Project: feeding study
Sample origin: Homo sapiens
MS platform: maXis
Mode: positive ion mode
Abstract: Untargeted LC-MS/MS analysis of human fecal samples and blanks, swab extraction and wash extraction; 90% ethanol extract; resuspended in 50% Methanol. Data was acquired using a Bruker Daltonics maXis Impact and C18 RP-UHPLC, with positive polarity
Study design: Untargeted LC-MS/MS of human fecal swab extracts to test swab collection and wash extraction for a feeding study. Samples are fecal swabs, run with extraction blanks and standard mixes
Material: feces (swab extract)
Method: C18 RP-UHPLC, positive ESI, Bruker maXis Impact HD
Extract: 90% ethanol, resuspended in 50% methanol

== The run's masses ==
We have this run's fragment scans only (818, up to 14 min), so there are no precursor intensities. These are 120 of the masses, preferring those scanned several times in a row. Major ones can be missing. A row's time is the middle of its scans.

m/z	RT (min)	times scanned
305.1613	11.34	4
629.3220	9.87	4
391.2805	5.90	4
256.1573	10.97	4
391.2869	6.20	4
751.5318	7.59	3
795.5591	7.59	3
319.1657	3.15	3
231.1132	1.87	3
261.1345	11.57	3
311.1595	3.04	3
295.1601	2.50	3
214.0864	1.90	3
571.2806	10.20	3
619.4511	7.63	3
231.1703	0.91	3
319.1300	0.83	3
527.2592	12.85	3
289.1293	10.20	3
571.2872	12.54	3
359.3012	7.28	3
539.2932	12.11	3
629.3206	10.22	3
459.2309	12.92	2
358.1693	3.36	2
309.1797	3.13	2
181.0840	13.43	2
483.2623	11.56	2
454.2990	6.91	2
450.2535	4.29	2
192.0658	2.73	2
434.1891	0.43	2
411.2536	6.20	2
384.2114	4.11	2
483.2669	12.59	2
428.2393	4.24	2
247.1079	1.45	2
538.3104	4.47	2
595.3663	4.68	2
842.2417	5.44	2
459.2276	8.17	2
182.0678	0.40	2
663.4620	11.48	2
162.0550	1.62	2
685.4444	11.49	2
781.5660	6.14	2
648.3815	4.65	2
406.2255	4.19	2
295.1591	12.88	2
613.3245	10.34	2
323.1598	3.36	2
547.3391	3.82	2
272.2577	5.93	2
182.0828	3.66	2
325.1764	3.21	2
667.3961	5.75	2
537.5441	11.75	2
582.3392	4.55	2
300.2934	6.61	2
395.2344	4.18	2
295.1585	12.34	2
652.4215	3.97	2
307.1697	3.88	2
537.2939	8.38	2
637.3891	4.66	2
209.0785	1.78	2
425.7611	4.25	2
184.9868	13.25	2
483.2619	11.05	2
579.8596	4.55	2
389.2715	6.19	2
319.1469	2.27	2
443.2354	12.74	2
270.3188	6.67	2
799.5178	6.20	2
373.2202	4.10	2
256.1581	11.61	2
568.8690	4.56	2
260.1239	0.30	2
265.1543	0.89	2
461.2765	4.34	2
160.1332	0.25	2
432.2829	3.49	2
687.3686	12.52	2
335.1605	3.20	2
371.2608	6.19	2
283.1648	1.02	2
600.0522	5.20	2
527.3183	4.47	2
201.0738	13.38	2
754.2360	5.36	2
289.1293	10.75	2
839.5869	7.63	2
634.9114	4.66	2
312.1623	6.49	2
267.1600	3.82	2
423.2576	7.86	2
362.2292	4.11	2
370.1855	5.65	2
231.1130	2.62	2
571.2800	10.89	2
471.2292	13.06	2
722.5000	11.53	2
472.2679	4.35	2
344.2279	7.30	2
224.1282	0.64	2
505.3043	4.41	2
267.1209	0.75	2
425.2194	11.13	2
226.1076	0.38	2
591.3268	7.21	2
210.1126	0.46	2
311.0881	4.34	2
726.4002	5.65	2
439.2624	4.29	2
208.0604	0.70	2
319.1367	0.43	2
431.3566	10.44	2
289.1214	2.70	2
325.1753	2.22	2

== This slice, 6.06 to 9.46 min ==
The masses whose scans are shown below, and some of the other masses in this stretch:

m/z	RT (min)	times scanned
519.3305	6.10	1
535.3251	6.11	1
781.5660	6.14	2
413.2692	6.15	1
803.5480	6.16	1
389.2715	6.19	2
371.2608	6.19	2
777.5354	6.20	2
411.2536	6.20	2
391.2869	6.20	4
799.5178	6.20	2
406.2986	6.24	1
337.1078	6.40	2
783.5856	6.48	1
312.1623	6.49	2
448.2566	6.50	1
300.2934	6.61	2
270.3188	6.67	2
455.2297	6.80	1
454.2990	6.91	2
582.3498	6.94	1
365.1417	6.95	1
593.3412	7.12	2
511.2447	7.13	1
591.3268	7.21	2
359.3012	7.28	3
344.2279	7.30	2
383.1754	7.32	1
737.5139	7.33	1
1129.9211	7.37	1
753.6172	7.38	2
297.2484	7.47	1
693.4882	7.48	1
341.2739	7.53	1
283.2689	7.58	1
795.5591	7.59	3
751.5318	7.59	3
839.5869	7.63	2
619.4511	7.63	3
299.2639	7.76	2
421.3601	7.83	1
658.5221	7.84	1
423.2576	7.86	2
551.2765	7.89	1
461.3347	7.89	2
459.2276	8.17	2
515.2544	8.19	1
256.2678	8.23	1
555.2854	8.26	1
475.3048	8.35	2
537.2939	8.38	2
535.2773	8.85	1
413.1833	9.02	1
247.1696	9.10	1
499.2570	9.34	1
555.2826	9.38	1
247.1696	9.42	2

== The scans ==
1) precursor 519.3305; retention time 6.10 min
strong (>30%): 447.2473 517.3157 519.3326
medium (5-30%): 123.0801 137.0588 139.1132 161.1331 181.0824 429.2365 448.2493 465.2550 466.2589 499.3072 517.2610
Ion formula probably C30H47O7+.

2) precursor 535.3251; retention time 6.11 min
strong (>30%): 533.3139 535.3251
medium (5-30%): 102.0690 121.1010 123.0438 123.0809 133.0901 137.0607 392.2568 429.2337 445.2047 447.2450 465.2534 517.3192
No confident match or formula.

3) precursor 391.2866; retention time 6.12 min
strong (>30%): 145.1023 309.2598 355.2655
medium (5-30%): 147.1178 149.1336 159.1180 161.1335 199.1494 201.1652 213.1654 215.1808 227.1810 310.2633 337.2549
[M+H]+, C24H38O4, CC(CCC(=O)O)C1CCC2C3CCC4CC(O)CCC4(C)C3CC(=O)C12C, 12-Ketolithocholic acid [level 2] Stereochemistry is not determined. Belongs to Lipids and lipid-like molecules > Steroids and steroid derivatives.
Annotated peaks:
- 145.1023 C11H13+
- 147.1178 C11H15+
- 149.1336 C11H17+
- 159.1180 C12H15+
- 161.1335 C12H17+
- 199.1494 C15H19+
- 201.1652 C15H21+
- 213.1654 C16H21+
- 215.1808 C16H23+
- 227.1810 C17H23+
- 309.2598 C23H33+
- 337.2549 C24H33O+ loss of 3 H2O
- 355.2655 C24H35O2+ loss of 2 H2O

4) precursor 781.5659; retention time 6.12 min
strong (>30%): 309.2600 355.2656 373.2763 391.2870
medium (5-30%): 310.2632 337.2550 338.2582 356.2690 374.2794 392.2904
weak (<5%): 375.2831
Appears at about the same time as scan 3, and the two masses fit one molecule, C24H38O4, as [M+H]+ there and [2M+H]+ here. So this ion is probably C48H77O8+.
Annotated peaks:
- 309.2600 C23H33+
- 337.2550 C24H33O+
- 355.2656 C24H35O2+
- 373.2763 C24H37O3+
- 391.2870 C24H39O4+

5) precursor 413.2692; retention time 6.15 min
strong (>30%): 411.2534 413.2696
Appears at about the same time as scan 3, and together they fit one molecule, C24H38O4, as [M+H]+ there and [M+Na]+ here. So this ion is probably C24H38NaO4+.

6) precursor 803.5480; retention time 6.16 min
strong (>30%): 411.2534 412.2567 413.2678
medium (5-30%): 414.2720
Elutes with scan 3, and the two masses fit one molecule, C24H38O4, as [M+H]+ there and [2M+Na]+ here. So this ion is probably C48H76NaO8+.

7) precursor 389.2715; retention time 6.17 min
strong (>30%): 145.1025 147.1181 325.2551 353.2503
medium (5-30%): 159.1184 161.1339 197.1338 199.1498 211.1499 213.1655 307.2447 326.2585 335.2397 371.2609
The ion is C24H37O4+. Likely class: Steroids and steroid derivatives.
Annotated peaks:
- 145.1025 C11H13+
- 147.1181 C11H15+
- 159.1184 C12H15+
- 161.1339 C12H17+
- 197.1338 C15H17+
- 199.1498 C15H19+
- 211.1499 C16H19+
- 213.1655 C16H21+
- 307.2447 C23H31+
- 325.2551 C23H33O+ loss of CH2O2 + H2O
- 335.2397 C24H31O+ loss of 3 H2O
- 353.2503 C24H33O2+ loss of 2 H2O
- 371.2609 C24H35O3+ loss of H2O

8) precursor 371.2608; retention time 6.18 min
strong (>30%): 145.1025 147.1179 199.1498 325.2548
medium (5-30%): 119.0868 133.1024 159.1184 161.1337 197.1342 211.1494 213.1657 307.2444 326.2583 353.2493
Ion formula probably C24H35O3+. This scan alone may not settle the call.
Annotated peaks:
- 119.0868 C9H11+
- 133.1024 C10H13+
- 145.1025 C11H13+
- 147.1179 C11H15+
- 159.1184 C12H15+
- 161.1337 C12H17+
- 197.1342 C15H17+
- 199.1498 C15H19+
- 211.1494 C16H19+
- 213.1657 C16H21+
- 307.2444 C23H31+ loss of CH2O2 + H2O
- 325.2548 C23H33O+ loss of CH2O2
- 353.2493 C24H33O2+ loss of H2O

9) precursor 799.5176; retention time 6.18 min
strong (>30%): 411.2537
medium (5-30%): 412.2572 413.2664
The ion is C48H72NaO8+. Likely class: Steroids and steroid derivatives.

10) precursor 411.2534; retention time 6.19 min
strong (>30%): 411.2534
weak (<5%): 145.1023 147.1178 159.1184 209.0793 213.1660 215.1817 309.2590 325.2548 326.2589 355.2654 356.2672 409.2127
Tentatively 3,12-Diketocholanic acid, CC(CCC(=O)O)C1CCC2C3CCC4CC(=O)CCC4(C)C3CC(=O)C12C (C24H36O4, [M+Na]+).
Annotated peaks:
- 145.1023 C11H13+
- 147.1178 C11H15+
- 159.1184 C12H15+
- 209.0793 C9H14NaO4+
- 213.1660 C16H21+
- 215.1817 C16H23+
- 309.2590 C23H33+
- 325.2548 C23H33O+ loss of CH3NaO3
- 411.2534 precursor
Chance of each structure for C24H36O4 [M+Na]+:
- 3,12-Diketocholanic acid, CC(CCC(=O)O)C1CCC2C3CCC4CC(=O)CCC4(C)C3CC(=O)C12C, p=0.56
- something else, p=0.44

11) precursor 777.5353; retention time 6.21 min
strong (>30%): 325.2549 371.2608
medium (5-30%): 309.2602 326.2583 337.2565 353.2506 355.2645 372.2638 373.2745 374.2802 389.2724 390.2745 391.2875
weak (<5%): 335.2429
The ion is C48H73O8+. Likely class: Steroids and steroid derivatives.
Annotated peaks:
- 309.2602 C23H33+
- 325.2549 C23H33O+
- 335.2429 C17H35O6+
- 337.2565 C17H37O6+
- 353.2506 C24H33O2+
- 355.2645 C24H35O2+
- 371.2608 C24H35O3+
- 373.2745 C24H37O3+
- 389.2724 C24H37O4+
- 391.2875 C24H39O4+

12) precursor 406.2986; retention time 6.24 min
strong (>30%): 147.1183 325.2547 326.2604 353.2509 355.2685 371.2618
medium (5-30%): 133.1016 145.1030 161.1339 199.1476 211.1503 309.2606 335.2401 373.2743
Comes out with scan 10, and together they fit one molecule, C24H36O4, as [M+Na]+ there and [M+NH4]+ here. Going by this scan only: Formula candidates: C21H44NO4S+, score 0.52; C24H40NO4+, score 0.17. Assuming C21H44NO4S+: fragments: 371.2618 C21H39O3S+, 353.2509 C21H37O2S+, 335.2401 C21H35OS+, 325.2547 C20H37OS+, 309.2606 C20H37S+, 199.1476 C15H19+, 161.1339 C12H17+, 147.1183 C11H15+, 133.1016 C10H13+. Losses from the precursor: H2O + NH3 to 371.2618.

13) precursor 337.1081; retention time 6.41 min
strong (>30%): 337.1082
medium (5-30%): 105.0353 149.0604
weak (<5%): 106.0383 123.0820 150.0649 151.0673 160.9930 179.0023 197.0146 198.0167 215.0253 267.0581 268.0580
The ion is C18H18NaO5+.

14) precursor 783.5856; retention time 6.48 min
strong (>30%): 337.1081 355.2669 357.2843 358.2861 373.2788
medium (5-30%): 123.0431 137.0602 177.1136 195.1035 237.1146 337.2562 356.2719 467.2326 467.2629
Unknown.

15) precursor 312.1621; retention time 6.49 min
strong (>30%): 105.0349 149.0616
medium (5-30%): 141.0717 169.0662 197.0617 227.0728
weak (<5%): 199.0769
The ion is C19H22NO3+. Some main peaks are unassigned, so the spectrum may be mixed.

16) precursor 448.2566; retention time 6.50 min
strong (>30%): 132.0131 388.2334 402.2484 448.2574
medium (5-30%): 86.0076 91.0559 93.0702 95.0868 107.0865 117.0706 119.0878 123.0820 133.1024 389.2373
Losses from the precursor: C2H4O2 to 388.2334. Low-mass fragments fit 133.1024 C10H13+, 123.0820 C8H11O+, 117.0706 C9H9+, 107.0865 C8H11+, 95.0868 C7H11+, 93.0702 C7H9+.

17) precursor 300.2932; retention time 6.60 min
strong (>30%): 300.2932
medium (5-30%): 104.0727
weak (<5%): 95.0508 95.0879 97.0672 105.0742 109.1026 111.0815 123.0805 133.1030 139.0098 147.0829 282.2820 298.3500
Losses from the precursor: H2O to 282.2820.

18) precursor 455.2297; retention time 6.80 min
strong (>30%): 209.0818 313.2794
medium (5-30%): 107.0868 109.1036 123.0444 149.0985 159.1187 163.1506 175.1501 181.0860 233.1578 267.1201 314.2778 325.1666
Low-mass fragments fit 107.0868 C8H11+.

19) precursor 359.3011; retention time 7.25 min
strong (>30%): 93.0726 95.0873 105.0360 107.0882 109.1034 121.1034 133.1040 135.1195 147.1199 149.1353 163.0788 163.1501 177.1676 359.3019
Not annotated.

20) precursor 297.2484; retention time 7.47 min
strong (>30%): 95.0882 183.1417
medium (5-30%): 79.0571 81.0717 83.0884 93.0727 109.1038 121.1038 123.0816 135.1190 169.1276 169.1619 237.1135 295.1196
Unknown.

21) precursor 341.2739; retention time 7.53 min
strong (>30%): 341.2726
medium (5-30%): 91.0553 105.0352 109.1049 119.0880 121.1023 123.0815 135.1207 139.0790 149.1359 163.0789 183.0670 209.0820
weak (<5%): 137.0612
Low-mass fragments fit 123.0815 C8H11O+, 121.1023 C9H13+, 91.0553 C7H7+. Commonly read as 91.0553 (benzyl or tropylium), though other structures fit.

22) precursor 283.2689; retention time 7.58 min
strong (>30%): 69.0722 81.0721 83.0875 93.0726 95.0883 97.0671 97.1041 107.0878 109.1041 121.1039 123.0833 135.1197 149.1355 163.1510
No confident match or formula.

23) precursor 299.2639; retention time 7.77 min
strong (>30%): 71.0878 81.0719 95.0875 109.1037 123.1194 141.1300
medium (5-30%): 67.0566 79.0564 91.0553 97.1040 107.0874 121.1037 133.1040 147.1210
Low-mass fragments fit 91.0553 C7H7+. Commonly read as 91.0553 (benzyl or tropylium), though other structures fit.

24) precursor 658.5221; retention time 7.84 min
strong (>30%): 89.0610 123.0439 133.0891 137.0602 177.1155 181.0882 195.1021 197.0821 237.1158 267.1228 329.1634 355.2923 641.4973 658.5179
Losses from the precursor: NH3 to 641.4973. Low-mass fragments fit 89.0610 C4H9O2+. Commonly read as 89.0610 (polyethylene glycol unit), though other structures fit.

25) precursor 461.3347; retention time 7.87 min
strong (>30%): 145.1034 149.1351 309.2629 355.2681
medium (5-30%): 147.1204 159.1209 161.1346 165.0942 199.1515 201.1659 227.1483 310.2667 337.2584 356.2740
No confident match or formula.

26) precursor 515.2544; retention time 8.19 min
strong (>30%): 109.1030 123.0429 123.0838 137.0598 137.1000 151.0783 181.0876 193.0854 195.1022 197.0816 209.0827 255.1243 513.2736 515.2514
Unknown.

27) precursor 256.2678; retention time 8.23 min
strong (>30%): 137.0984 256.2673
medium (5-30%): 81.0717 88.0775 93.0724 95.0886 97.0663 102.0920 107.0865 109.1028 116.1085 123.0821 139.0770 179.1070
Unknown.

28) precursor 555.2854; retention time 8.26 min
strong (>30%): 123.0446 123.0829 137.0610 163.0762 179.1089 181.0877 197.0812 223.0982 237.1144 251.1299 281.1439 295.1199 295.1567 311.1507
Formula candidates: C25H47O11S+, score 0.16.

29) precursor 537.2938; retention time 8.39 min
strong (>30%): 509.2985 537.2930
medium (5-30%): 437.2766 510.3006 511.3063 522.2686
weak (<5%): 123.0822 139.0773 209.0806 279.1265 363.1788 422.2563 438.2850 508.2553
Losses from the precursor: CO to 509.2985.

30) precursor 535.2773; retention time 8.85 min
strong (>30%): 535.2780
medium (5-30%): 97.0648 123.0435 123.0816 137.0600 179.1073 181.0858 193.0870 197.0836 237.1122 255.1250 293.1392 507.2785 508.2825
Low-mass fragments fit 123.0816 C8H11O+.

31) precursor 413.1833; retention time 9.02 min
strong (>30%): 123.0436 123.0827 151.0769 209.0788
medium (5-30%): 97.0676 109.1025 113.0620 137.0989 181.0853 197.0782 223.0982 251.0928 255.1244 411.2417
Low-mass fragments fit 109.1025 C8H13+.

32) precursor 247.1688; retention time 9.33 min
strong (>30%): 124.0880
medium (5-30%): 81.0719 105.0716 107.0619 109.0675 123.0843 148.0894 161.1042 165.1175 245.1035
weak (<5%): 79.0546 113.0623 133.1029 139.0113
The ion is C12H19N6+. This scan alone may not settle the call.
Annotated peaks:
- 79.0546 C6H7+
- 107.0619 C6H7N2+
- 124.0880 C6H10N3+

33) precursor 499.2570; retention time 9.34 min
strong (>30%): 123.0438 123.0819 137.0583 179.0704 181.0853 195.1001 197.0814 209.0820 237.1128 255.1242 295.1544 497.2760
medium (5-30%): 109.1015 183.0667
Low-mass fragments fit 123.0819 C8H11O+, 109.1015 C8H13+.

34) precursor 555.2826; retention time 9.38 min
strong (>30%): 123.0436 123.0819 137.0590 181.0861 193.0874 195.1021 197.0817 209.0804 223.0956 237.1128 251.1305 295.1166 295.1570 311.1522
Formula candidates: C28H43O11+, score 0.12. Low-mass fragments fit 123.0819 C8H11O+.

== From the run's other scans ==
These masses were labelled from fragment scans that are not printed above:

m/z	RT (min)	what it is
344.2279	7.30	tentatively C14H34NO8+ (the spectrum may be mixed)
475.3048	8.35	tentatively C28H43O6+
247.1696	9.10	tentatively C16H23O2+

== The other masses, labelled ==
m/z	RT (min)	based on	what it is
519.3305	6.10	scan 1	tentatively C30H47O7+
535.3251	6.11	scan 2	unlabelled
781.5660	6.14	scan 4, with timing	probably [2M+H]+ of the molecule that gives 391.2869 (putatively 12-Ketolithocholic acid)
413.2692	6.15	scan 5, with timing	probably [M+Na]+ of the molecule that gives 391.2869 (putatively 12-Ketolithocholic acid)
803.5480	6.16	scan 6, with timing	probably [2M+Na]+ of the molecule that gives 391.2869 (putatively 12-Ketolithocholic acid)
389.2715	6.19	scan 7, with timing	probably [M+H]+ of the molecule that gives 411.2536 (tentatively 3,12-Diketocholanic acid)
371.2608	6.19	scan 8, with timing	probably [M+H-H2O]+ of the molecule that gives 411.2536 (tentatively 3,12-Diketocholanic acid)
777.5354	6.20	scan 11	C48H73O8+
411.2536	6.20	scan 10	tentatively 3,12-Diketocholanic acid, C24H36O4 [M+Na]+
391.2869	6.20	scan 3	putatively 12-Ketolithocholic acid, C24H38O4 [M+H]+
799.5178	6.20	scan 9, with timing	probably [2M+Na]+ of the molecule that gives 411.2536 (tentatively 3,12-Diketocholanic acid)
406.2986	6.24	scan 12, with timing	probably [M+NH4]+ of the molecule that gives 411.2536 (tentatively 3,12-Diketocholanic acid)
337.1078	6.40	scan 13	probably C18H18NaO5+
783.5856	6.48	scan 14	unlabelled
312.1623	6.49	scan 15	probably C19H22NO3+ (the spectrum may be mixed)
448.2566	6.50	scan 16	unlabelled
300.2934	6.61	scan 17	unlabelled
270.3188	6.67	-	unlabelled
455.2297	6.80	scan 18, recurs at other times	unlabelled (perhaps background, or a peak's tail)
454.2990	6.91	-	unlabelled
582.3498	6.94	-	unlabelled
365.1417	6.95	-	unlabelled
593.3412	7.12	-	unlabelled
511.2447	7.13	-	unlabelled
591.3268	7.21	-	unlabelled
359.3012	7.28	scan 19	unlabelled
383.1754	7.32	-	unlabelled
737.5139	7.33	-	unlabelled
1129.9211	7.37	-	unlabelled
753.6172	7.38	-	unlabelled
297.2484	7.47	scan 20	unlabelled
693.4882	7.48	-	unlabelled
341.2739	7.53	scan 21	unlabelled
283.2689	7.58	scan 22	unlabelled
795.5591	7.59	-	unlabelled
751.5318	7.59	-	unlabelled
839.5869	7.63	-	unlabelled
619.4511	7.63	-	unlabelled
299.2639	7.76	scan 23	unlabelled
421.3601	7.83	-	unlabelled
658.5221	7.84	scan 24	unlabelled
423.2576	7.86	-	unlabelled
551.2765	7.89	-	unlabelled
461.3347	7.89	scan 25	unlabelled
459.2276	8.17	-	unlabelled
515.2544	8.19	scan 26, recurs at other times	unlabelled (perhaps background, or a peak's tail)
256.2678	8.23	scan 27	unlabelled
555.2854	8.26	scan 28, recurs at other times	unlabelled (perhaps background, or a peak's tail)
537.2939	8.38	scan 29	unlabelled
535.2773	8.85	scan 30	unlabelled
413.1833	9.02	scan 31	unlabelled
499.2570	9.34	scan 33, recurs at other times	unlabelled (perhaps background, or a peak's tail)
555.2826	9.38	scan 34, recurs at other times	unlabelled (perhaps background, or a peak's tail)
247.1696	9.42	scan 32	probably C12H19N6+

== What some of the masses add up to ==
- At 6.20 min, 5 masses probably come from one molecule, tentatively 3,12-Diketocholanic acid (C24H36O4): 411.2536 [M+Na]+, 389.2715 [M+H]+, 406.2986 [M+NH4]+, 371.2608 [M+H-H2O]+ and 799.5178 [2M+Na]+.
- At 6.20 min, 4 masses probably come from one molecule, putatively 12-Ketolithocholic acid (C24H38O4): 391.2869 [M+H]+, 413.2692 [M+Na]+, 781.5660 [2M+H]+ and 803.5480 [2M+Na]+.